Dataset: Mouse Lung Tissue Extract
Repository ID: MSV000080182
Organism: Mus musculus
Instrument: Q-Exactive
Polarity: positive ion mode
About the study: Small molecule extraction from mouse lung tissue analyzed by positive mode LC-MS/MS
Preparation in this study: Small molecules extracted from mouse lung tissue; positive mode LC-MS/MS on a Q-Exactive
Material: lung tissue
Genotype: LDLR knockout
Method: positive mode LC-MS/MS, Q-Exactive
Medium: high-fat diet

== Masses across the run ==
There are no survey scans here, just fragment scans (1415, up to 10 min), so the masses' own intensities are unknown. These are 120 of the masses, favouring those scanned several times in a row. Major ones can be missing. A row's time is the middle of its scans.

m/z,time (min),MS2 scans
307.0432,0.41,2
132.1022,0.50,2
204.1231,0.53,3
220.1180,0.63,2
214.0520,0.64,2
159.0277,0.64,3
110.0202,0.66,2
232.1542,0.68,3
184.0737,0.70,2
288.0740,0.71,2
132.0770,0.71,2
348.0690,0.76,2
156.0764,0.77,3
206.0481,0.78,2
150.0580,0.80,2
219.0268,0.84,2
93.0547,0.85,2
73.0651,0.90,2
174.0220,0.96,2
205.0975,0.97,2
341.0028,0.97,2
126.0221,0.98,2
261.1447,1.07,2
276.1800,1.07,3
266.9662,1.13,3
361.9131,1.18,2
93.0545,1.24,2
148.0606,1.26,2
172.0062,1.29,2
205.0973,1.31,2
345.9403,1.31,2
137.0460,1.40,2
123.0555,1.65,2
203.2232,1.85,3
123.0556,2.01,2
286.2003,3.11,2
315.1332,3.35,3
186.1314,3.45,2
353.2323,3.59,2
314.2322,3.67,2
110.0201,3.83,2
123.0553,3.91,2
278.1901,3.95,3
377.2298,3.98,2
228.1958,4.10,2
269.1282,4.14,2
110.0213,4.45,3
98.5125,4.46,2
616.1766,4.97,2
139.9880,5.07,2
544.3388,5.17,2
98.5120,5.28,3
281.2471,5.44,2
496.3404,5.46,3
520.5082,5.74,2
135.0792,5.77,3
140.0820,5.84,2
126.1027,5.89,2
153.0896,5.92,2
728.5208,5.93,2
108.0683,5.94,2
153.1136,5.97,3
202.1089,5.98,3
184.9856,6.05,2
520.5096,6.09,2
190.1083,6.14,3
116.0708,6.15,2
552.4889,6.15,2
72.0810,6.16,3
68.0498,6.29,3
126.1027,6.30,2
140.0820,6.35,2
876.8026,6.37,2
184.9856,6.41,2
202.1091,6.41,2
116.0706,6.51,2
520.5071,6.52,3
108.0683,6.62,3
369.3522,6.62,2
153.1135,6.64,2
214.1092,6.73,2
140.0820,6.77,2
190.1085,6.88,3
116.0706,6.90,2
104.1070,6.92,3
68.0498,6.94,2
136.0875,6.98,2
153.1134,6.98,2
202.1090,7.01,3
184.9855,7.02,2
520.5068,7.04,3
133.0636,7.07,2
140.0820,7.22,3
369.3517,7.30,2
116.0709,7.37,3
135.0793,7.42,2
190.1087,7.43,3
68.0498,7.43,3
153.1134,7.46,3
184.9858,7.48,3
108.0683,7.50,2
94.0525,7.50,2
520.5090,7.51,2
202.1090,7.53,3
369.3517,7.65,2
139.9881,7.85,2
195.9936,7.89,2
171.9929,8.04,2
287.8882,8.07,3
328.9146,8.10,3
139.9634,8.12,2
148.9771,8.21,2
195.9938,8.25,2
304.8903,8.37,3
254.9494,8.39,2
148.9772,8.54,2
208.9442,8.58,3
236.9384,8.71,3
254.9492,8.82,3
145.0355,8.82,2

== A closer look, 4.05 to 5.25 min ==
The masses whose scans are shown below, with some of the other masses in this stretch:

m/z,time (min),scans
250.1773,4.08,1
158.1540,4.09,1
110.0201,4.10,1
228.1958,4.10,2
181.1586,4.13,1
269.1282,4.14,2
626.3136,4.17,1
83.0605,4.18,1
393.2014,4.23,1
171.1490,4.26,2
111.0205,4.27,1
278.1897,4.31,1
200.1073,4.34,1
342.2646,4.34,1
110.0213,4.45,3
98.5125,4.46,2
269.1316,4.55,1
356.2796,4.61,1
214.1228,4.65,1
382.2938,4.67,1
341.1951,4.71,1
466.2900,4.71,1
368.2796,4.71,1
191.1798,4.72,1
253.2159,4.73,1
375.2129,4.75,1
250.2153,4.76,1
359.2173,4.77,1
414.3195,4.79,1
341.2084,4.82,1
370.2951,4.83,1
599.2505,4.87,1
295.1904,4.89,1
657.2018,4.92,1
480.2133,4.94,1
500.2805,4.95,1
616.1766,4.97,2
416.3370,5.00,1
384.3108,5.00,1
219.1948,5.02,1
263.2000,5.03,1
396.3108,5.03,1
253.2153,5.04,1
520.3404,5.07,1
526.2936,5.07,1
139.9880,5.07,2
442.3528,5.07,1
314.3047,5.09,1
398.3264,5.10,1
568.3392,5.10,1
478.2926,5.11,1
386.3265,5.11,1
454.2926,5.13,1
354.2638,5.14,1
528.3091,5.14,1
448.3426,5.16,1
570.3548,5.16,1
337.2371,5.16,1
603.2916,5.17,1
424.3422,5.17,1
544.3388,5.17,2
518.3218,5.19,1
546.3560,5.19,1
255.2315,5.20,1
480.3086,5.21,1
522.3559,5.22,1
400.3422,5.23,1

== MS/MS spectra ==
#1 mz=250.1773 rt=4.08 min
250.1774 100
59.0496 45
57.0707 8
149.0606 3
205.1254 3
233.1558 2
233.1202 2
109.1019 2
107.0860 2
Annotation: [M+Na]+ of C13H25NO2; a weak lead is 13-aminotridec-8-enoic acid, NCCCCC=CCCCCCCC(=O)O or something close to it. Estimated probability 0.61. Class: Fatty Acyls. Another ion of the same compound would help confirm this.
Annotated peaks: 57.0707 C4H9+; 59.0496 C3H7O+; 107.0860 C8H11+; 109.1019 C8H13+; 250.1774 C13H25NNaO2+ (precursor)

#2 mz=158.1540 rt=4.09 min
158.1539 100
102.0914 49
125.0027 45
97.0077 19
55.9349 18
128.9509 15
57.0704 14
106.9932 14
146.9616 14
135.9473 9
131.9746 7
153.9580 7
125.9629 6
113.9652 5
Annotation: Likely formula C9H19NO ([M+H]+, ion C9H20NO+).

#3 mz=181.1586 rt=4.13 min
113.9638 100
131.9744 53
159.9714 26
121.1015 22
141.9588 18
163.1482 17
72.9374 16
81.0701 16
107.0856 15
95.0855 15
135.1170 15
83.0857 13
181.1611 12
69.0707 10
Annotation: Composition C12H21O+; not identified further. Some main peaks are unassigned, so the spectrum may be mixed.

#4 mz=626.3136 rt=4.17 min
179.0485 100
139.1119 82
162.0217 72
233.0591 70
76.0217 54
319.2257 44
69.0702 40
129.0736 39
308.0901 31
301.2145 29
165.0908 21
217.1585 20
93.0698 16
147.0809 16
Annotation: Ion formula probably C30H48N3O9S+. A better scan would help confirm this. Estimated probability 0.83.
Annotated peaks: 69.0702 C5H9+; 76.0217 C2H6NS+; 93.0698 C7H9+; 129.0736 C7H13S+; 139.1119 C9H15O+; 147.0809 C10H11O+; 162.0217 C5H8NO3S+; 165.0908 C10H13O2+; 217.1585 C15H21O+
Structure candidates for C30H47N3O9S [M+H]+, most likely first: CCCCCC(=O)CC(C=CCC=CCC=CCCCC(=O)O)SCC(NC(=O)CCC(N)C(=O)O)C(=O)NCC(=O)O (in silico), p=0.10; CCCCCC=CCC=CC=CC=CC(NC(CCC(=O)NC(CS)C(=O)NCC(=O)O)C(=O)O)C(O)CCCC(=O)O, p=0.08; CCCCCC(O)C(C=CC=CC=CCC=CCCCC(=O)O)N(CC(=O)O)C(=O)C(CS)NC(=O)CCC(N)C(=O)O, p=0.07; 14,15-LTC4 (LMFA03020031), CCCCCC(O)C(C=CC=CC=CCC=CCCCC(=O)O)SCC(NC(=O)CCC(N)C(=O)O)C(=O)NCC(=O)O, p=0.03; not listed, p=0.72

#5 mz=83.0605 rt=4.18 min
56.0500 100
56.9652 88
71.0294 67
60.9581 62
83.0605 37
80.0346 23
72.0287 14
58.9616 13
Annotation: Ion formula probably C4H7N2+. The call may need more than this one scan. Some main peaks are unassigned, so the spectrum may be mixed.

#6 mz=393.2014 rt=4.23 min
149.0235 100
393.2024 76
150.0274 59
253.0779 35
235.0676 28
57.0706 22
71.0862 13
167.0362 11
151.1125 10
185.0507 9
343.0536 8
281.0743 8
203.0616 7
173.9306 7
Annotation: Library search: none. Formula: undetermined. By mass alone: 151.1125 C10H15O+, 71.0862 C5H11+, 57.0706 C4H9+.

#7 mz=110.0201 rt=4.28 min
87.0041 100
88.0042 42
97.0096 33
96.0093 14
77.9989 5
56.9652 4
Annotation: Reads as inorganic or metal-containing ion. Estimated probability 0.91.

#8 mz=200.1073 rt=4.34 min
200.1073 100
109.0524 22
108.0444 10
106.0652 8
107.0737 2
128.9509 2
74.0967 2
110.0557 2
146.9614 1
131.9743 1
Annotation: Likely formula C13H13NO ([M+H]+, ion C13H14NO+). Estimated probability 1.00. Class: Benzene and substituted derivatives.
Annotated peaks: 106.0652 C7H8N+ (C6H6O lost); 108.0444 C6H6NO+ (C7H8 lost); 109.0524 C6H7NO+•; 200.1073 C13H14NO+ (precursor)
Structure candidates for C13H13NO [M+H]+, most likely first: p-(p-Toluidino)phenol, Cc1ccc(Nc2ccc(O)cc2)cc1, p=0.16; 4-(2-methylanilino)phenol, Cc1ccccc1Nc1ccc(O)cc1, p=0.03; not listed, p=0.81

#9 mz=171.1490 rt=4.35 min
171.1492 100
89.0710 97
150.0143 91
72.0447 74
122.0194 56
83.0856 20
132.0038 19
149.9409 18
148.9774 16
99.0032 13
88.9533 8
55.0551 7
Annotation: Composition C9H19N2O+; not identified further. A better scan would help confirm this.

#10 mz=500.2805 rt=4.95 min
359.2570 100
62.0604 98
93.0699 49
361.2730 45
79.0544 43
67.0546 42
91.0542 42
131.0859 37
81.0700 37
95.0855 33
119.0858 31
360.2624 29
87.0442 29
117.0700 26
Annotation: Composition C25H43NO7P+; not identified further. Estimated probability 1.00. Class: Glycerophospholipids.
Annotated peaks: 62.0604 C2H8NO+; 67.0546 C5H7+; 79.0544 C6H7+; 81.0700 C6H9+; 87.0442 C4H7O2+; 91.0542 C7H7+; 93.0699 C7H9+; 95.0855 C7H11+; 117.0700 C9H9+; 119.0858 C9H11+; 131.0859 C10H11+; 359.2570 C23H35O3+; 361.2730 C23H37O3+

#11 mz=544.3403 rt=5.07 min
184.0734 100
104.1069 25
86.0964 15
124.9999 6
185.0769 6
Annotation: Level 3: LPC 20:4 | C28H50NO7P | [M+H]+.
Annotated peaks: 86.0964 C5H12N+; 104.1069 C5H14NO+; 124.9999 C2H6O4P+; 184.0734 C5H15NO4P+

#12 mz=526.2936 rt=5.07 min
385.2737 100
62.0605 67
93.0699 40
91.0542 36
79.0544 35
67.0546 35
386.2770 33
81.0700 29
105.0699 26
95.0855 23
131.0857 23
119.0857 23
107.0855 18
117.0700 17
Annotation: LPE 22:6, C27H44NO7P, [M+H]+; lysophosphatidylethanolamine by its class-specific fragments.
Annotated peaks: 62.0605 C2H8NO+; 67.0546 C5H7+; 79.0544 C6H7+; 81.0700 C6H9+; 91.0542 C7H7+; 93.0699 C7H9+; 95.0855 C7H11+; 105.0699 C8H9+; 107.0855 C8H11+; 117.0700 C9H9+; 119.0857 C9H11+; 131.0857 C10H11+; 385.2737 C25H37O3+

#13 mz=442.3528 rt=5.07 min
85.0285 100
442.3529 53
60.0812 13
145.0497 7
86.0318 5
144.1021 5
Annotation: [M+H]+ of CAR 18:1;O, C25H47NO5 (rule-based lipid annotation). Only the carbons, unsaturation and extra oxygens of the chain are known.
Annotated peaks: 60.0812 C3H10N+; 85.0285 C4H5O2+; 144.1021 C7H14NO2+; 145.0497 C6H9O4+; 442.3529 C25H48NO5+ (precursor)

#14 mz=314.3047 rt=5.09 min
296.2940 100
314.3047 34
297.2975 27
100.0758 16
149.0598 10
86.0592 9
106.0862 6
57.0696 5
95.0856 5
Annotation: Likely formula C19H39NO2 ([M+H]+, ion C19H40NO2+). Estimated probability 0.86.
Annotated peaks: 57.0696 C4H9+; 86.0592 C4H8NO+; 95.0856 C7H11+; 100.0758 C5H10NO+; 106.0862 C4H12NO2+; 296.2940 C19H38NO+ (H2O lost); 314.3047 C19H40NO2+ (precursor)

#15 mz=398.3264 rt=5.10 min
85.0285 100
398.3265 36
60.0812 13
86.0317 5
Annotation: Composition C23H44NO4+; not identified further. Estimated probability 1.00. Class: Fatty Acyls.
Annotated peaks: 60.0812 C3H10N+; 85.0285 C4H5O2+; 398.3265 C23H44NO4+ (precursor)

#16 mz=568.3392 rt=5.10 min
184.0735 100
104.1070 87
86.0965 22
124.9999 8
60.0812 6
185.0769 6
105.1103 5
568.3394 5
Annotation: Lipid: LPC 22:6 (C30H50NO7P, [M+H]+). Double-bond position and branching are not determined.
Annotated peaks: 60.0812 C3H10N+; 86.0965 C5H12N+; 104.1070 C5H14NO+; 124.9999 C2H6O4P+; 184.0735 C5H15NO4P+; 568.3394 C30H51NO7P+ (precursor)

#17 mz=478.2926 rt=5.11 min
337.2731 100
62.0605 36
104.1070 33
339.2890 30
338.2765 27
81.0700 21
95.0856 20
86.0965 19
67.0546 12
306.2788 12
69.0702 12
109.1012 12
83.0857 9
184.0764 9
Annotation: Composition C23H45NO7P+; not identified further. Estimated probability 1.00. Class: Glycerophospholipids.
Annotated peaks: 62.0605 C2H8NO+; 67.0546 C5H7+; 69.0702 C5H9+; 81.0700 C6H9+; 83.0857 C6H11+; 86.0965 C5H12N+; 95.0856 C7H11+; 104.1070 C5H14NO+; 109.1012 C8H13+; 184.0764 C12H10NO+; 306.2788 C20H36NO+; 337.2731 C21H37O3+; 339.2890 C21H39O3+

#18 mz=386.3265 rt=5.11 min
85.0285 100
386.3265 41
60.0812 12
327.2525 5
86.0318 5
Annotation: CAR 15:0, C22H43NO4, [M+H]+; acylcarnitine by its class-specific fragments.
Annotated peaks: 60.0812 C3H10N+; 85.0285 C4H5O2+; 327.2525 C19H35O4+ (C3H9N lost); 386.3265 C22H44NO4+ (precursor)

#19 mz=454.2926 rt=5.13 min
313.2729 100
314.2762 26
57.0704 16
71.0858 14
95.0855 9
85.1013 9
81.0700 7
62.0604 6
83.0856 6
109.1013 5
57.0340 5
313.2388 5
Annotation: LPE 16:0, C21H44NO7P, [M+H]+; lysophosphatidylethanolamine by its class-specific fragments.
Annotated peaks: 57.0340 C3H5O+; 57.0704 C4H9+; 62.0604 C2H8NO+; 71.0858 C5H11+; 81.0700 C6H9+; 83.0856 C6H11+; 85.1013 C6H13+; 95.0855 C7H11+; 109.1013 C8H13+; 313.2388 C18H33O4+; 313.2729 C19H37O3+

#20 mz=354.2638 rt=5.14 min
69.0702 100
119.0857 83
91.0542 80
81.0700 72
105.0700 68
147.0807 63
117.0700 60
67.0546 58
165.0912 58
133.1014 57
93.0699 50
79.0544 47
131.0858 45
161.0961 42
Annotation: Likely formula C20H32O4 ([M+NH4]+, ion C20H36NO4+). Estimated probability 0.94. Class: Fatty Acyls.
Annotated peaks: 67.0546 C5H7+; 69.0702 C5H9+; 79.0544 C6H7+; 81.0700 C6H9+; 91.0542 C7H7+; 93.0699 C7H9+; 105.0700 C8H9+; 117.0700 C9H9+; 119.0857 C9H11+; 131.0858 C10H11+; 133.1014 C10H13+; 147.0807 C10H11O+; 161.0961 C11H13O+; 165.0912 C10H13O2+

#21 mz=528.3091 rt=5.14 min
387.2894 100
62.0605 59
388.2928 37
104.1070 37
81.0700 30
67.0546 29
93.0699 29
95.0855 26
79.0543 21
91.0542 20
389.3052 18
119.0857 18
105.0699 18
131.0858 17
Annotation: Composition C27H47NO7P+; not identified further. Estimated probability 1.00. Class: Glycerophospholipids.
Annotated peaks: 62.0605 C2H8NO+; 67.0546 C5H7+; 79.0543 C6H7+; 81.0700 C6H9+; 91.0542 C7H7+; 93.0699 C7H9+; 95.0855 C7H11+; 104.1070 C5H14NO+; 105.0699 C8H9+; 119.0857 C9H11+; 131.0858 C10H11+; 387.2894 C25H39O3+; 389.3052 C25H41O3+

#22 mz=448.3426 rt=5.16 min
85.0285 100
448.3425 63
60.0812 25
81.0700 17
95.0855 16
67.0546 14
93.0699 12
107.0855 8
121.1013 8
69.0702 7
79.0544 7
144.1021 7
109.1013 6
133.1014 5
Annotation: [M+H]+ of CAR 20:4, C27H45NO4; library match, given at the level the spectrum supports. Double-bond position and branching are not determined. (acylcarnitine).
Annotated peaks: 60.0812 C3H10N+; 67.0546 C5H7+; 69.0702 C5H9+; 79.0544 C6H7+; 81.0700 C6H9+; 85.0285 C4H5O2+; 93.0699 C7H9+; 95.0855 C7H11+; 107.0855 C8H11+; 109.1013 C8H13+; 121.1013 C9H13+; 133.1014 C10H13+; 144.1021 C7H14NO2+; 448.3425 C27H46NO4+ (precursor)

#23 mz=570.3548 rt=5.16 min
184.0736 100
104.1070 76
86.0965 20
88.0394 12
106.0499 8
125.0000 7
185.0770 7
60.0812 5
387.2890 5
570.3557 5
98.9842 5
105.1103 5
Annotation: lysophosphatidylcholine; LPC 22:5; C30H52NO7P; [M+H]+.
Annotated peaks: 60.0812 C3H10N+; 86.0965 C5H12N+; 88.0394 C3H6NO2+; 98.9842 H4O4P+; 104.1070 C5H14NO+; 106.0499 C3H8NO3+; 125.0000 C2H6O4P+; 184.0736 C5H15NO4P+; 387.2890 C25H39O3+; 570.3557 C30H53NO7P+ (precursor)

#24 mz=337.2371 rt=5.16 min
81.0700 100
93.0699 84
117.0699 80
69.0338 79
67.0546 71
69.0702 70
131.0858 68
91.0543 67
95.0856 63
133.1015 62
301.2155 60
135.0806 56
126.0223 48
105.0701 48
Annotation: Elutes with scan 20, and the two masses fit one molecule, C20H32O4, as [M+NH4]+ there and [M+H]+ here. C20H32O4, [M+H]+: 14-hydroxy-14-(hydroxymethyl)-5,9-dimethyltetracyclo[11.2.1.0,.0,]hexadecane-5-carboxylic acid or an isomer (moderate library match). CC1(C(=O)O)CCCC2(C)C3CCC4CC3(CCC12)CC4(O)CO Ambiguous: PGB1 (CCCCCC(O)C=CC1=C(CCCCCCC(=O)O)C(=O)CC1) fits too. Class: Prenol lipids.
Annotated peaks: 67.0546 C5H7+; 69.0338 C4H5O+; 69.0702 C5H9+; 81.0700 C6H9+; 91.0543 C7H7+; 93.0699 C7H9+; 95.0856 C7H11+; 105.0701 C8H9+; 117.0699 C9H9+; 131.0858 C10H11+; 133.1015 C10H13+; 135.0806 C9H11O+

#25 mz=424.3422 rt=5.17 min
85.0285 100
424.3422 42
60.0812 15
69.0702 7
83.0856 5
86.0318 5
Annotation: Composition C25H46NO4+; not identified further. Estimated probability 1.00. Class: Fatty Acyls.
Annotated peaks: 60.0812 C3H10N+; 69.0702 C5H9+; 83.0856 C6H11+; 85.0285 C4H5O2+; 424.3422 C25H46NO4+ (precursor)

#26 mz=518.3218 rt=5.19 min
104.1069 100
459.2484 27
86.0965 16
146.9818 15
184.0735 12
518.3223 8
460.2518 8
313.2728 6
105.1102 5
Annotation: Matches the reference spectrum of LPC 16:0: C24H50NO7P, ion [M+Na]+. Belongs to lysophosphatidylcholine.
Annotated peaks: 86.0965 C5H12N+; 104.1069 C5H14NO+; 146.9818 C2H5NaO4P+; 313.2728 C19H37O3+; 459.2484 C21H41NaO7P+ (C3H9N lost); 518.3223 C24H50NNaO7P+ (precursor)

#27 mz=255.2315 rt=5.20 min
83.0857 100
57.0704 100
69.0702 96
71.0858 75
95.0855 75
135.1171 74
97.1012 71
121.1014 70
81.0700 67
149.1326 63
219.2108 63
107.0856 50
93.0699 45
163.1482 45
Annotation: Composition C16H31O2+; not identified further. Estimated probability 1.00. Class: Fatty Acyls.
Annotated peaks: 57.0704 C4H9+; 69.0702 C5H9+; 71.0858 C5H11+; 81.0700 C6H9+; 83.0857 C6H11+; 93.0699 C7H9+; 95.0855 C7H11+; 97.1012 C7H13+; 107.0856 C8H11+; 121.1014 C9H13+; 135.1171 C10H15+; 219.2108 C16H27+ (2 H2O lost)

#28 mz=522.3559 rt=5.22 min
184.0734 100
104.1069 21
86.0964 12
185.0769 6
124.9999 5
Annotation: Level 3: LPC 18:1 | C26H52NO7P | [M+H]+.
Annotated peaks: 86.0964 C5H12N+; 104.1069 C5H14NO+; 124.9999 C2H6O4P+; 184.0734 C5H15NO4P+

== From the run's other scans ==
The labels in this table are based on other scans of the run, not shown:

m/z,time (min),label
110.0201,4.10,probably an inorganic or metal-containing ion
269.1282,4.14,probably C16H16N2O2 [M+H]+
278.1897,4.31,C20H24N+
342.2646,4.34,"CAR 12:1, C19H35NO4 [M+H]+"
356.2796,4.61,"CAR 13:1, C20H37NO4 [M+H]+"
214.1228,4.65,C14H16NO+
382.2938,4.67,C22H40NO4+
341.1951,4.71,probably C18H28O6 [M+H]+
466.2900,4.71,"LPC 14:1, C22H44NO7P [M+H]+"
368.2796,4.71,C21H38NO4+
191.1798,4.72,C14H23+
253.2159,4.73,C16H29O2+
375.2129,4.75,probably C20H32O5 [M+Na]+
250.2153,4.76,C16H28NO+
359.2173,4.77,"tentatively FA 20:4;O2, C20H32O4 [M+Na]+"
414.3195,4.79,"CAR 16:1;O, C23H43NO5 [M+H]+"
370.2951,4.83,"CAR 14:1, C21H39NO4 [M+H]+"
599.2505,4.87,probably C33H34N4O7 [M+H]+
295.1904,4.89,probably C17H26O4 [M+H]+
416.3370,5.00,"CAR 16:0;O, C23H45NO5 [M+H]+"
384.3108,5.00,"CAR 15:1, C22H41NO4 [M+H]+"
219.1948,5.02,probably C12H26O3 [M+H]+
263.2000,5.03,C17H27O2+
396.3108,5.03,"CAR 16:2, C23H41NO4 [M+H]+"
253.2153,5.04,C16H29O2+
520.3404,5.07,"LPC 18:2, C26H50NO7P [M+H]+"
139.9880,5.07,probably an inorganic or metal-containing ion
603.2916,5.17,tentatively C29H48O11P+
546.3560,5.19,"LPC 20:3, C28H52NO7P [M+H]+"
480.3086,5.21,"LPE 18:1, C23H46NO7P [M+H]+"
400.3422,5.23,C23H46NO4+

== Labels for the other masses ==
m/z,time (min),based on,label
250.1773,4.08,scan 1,"tentatively 13-aminotridec-8-enoic acid or an isomer, C13H25NO2 [M+Na]+"
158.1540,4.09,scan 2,probably C9H19NO [M+H]+
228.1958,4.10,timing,probably [M+H]+ of the molecule that gives 250.1773 (tentatively 13-aminotridec-8-enoic acid or an isomer)
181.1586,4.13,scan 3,probably C12H21O+ (the spectrum may be mixed)
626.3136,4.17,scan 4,tentatively C30H48N3O9S+
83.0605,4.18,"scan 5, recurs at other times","tentatively C4H7N2+ (the spectrum may be mixed) (perhaps background, or a peak's tail)"
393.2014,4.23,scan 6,unknown
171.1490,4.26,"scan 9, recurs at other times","probably C9H19N2O+ (perhaps background, or a peak's tail)"
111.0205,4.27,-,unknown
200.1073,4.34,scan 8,probably C13H13NO [M+H]+
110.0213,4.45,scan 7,probably an inorganic or metal-containing ion
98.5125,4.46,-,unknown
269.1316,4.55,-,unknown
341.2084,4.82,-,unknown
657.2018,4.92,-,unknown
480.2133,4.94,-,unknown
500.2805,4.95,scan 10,C25H43NO7P+
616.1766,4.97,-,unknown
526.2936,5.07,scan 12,"LPE 22:6, C27H44NO7P [M+H]+"
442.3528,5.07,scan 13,"CAR 18:1;O, C25H47NO5 [M+H]+"
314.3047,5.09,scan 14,probably C19H39NO2 [M+H]+
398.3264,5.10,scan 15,C23H44NO4+
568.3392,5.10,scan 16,"LPC 22:6, C30H50NO7P [M+H]+"
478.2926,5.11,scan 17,C23H45NO7P+
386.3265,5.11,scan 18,"CAR 15:0, C22H43NO4 [M+H]+"
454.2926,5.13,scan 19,"LPE 16:0, C21H44NO7P [M+H]+"
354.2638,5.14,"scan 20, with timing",probably [M+NH4]+ of the molecule that gives 337.2371 (C20H32O4)
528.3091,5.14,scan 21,C27H47NO7P+
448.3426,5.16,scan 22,"putatively CAR 20:4, C27H45NO4 [M+H]+"
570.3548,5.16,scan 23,"LPC 22:5, C30H52NO7P [M+H]+"
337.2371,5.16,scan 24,"tentatively 14-hydroxy-14-(hydroxymethyl)-5,9-dimethyltetracyclo[11.2.1.0,.0,]hexadecane-5-carboxylic acid or an isomer, C20H32O4 [M+H]+"
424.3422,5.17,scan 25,C25H46NO4+
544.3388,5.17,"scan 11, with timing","LPC 20:4, C28H50NO7P [M+H]+, though it may just be [M+Na]+ of the molecule that gives 522.3559 (LPC 18:1)"
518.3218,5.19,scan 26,"putatively LPC 16:0, C24H50NO7P [M+Na]+"
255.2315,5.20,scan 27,C16H31O2+
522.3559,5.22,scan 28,"LPC 18:1, C26H52NO7P [M+H]+"

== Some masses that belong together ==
- At 4.08 min, 2 masses probably come from one molecule, tentatively 13-aminotridec-8-enoic acid or an isomer (C13H25NO2): 250.1773 [M+Na]+ and 228.1958 [M+H]+.
- At 5.16 min, 2 masses probably come from one molecule, tentatively 14-hydroxy-14-(hydroxymethyl)-5,9-dimethyltetracyclo[11.2.1.0,.0,]hexadecane-5-carboxylic acid or an isomer (C20H32O4): 337.2371 [M+H]+ and 354.2638 [M+NH4]+.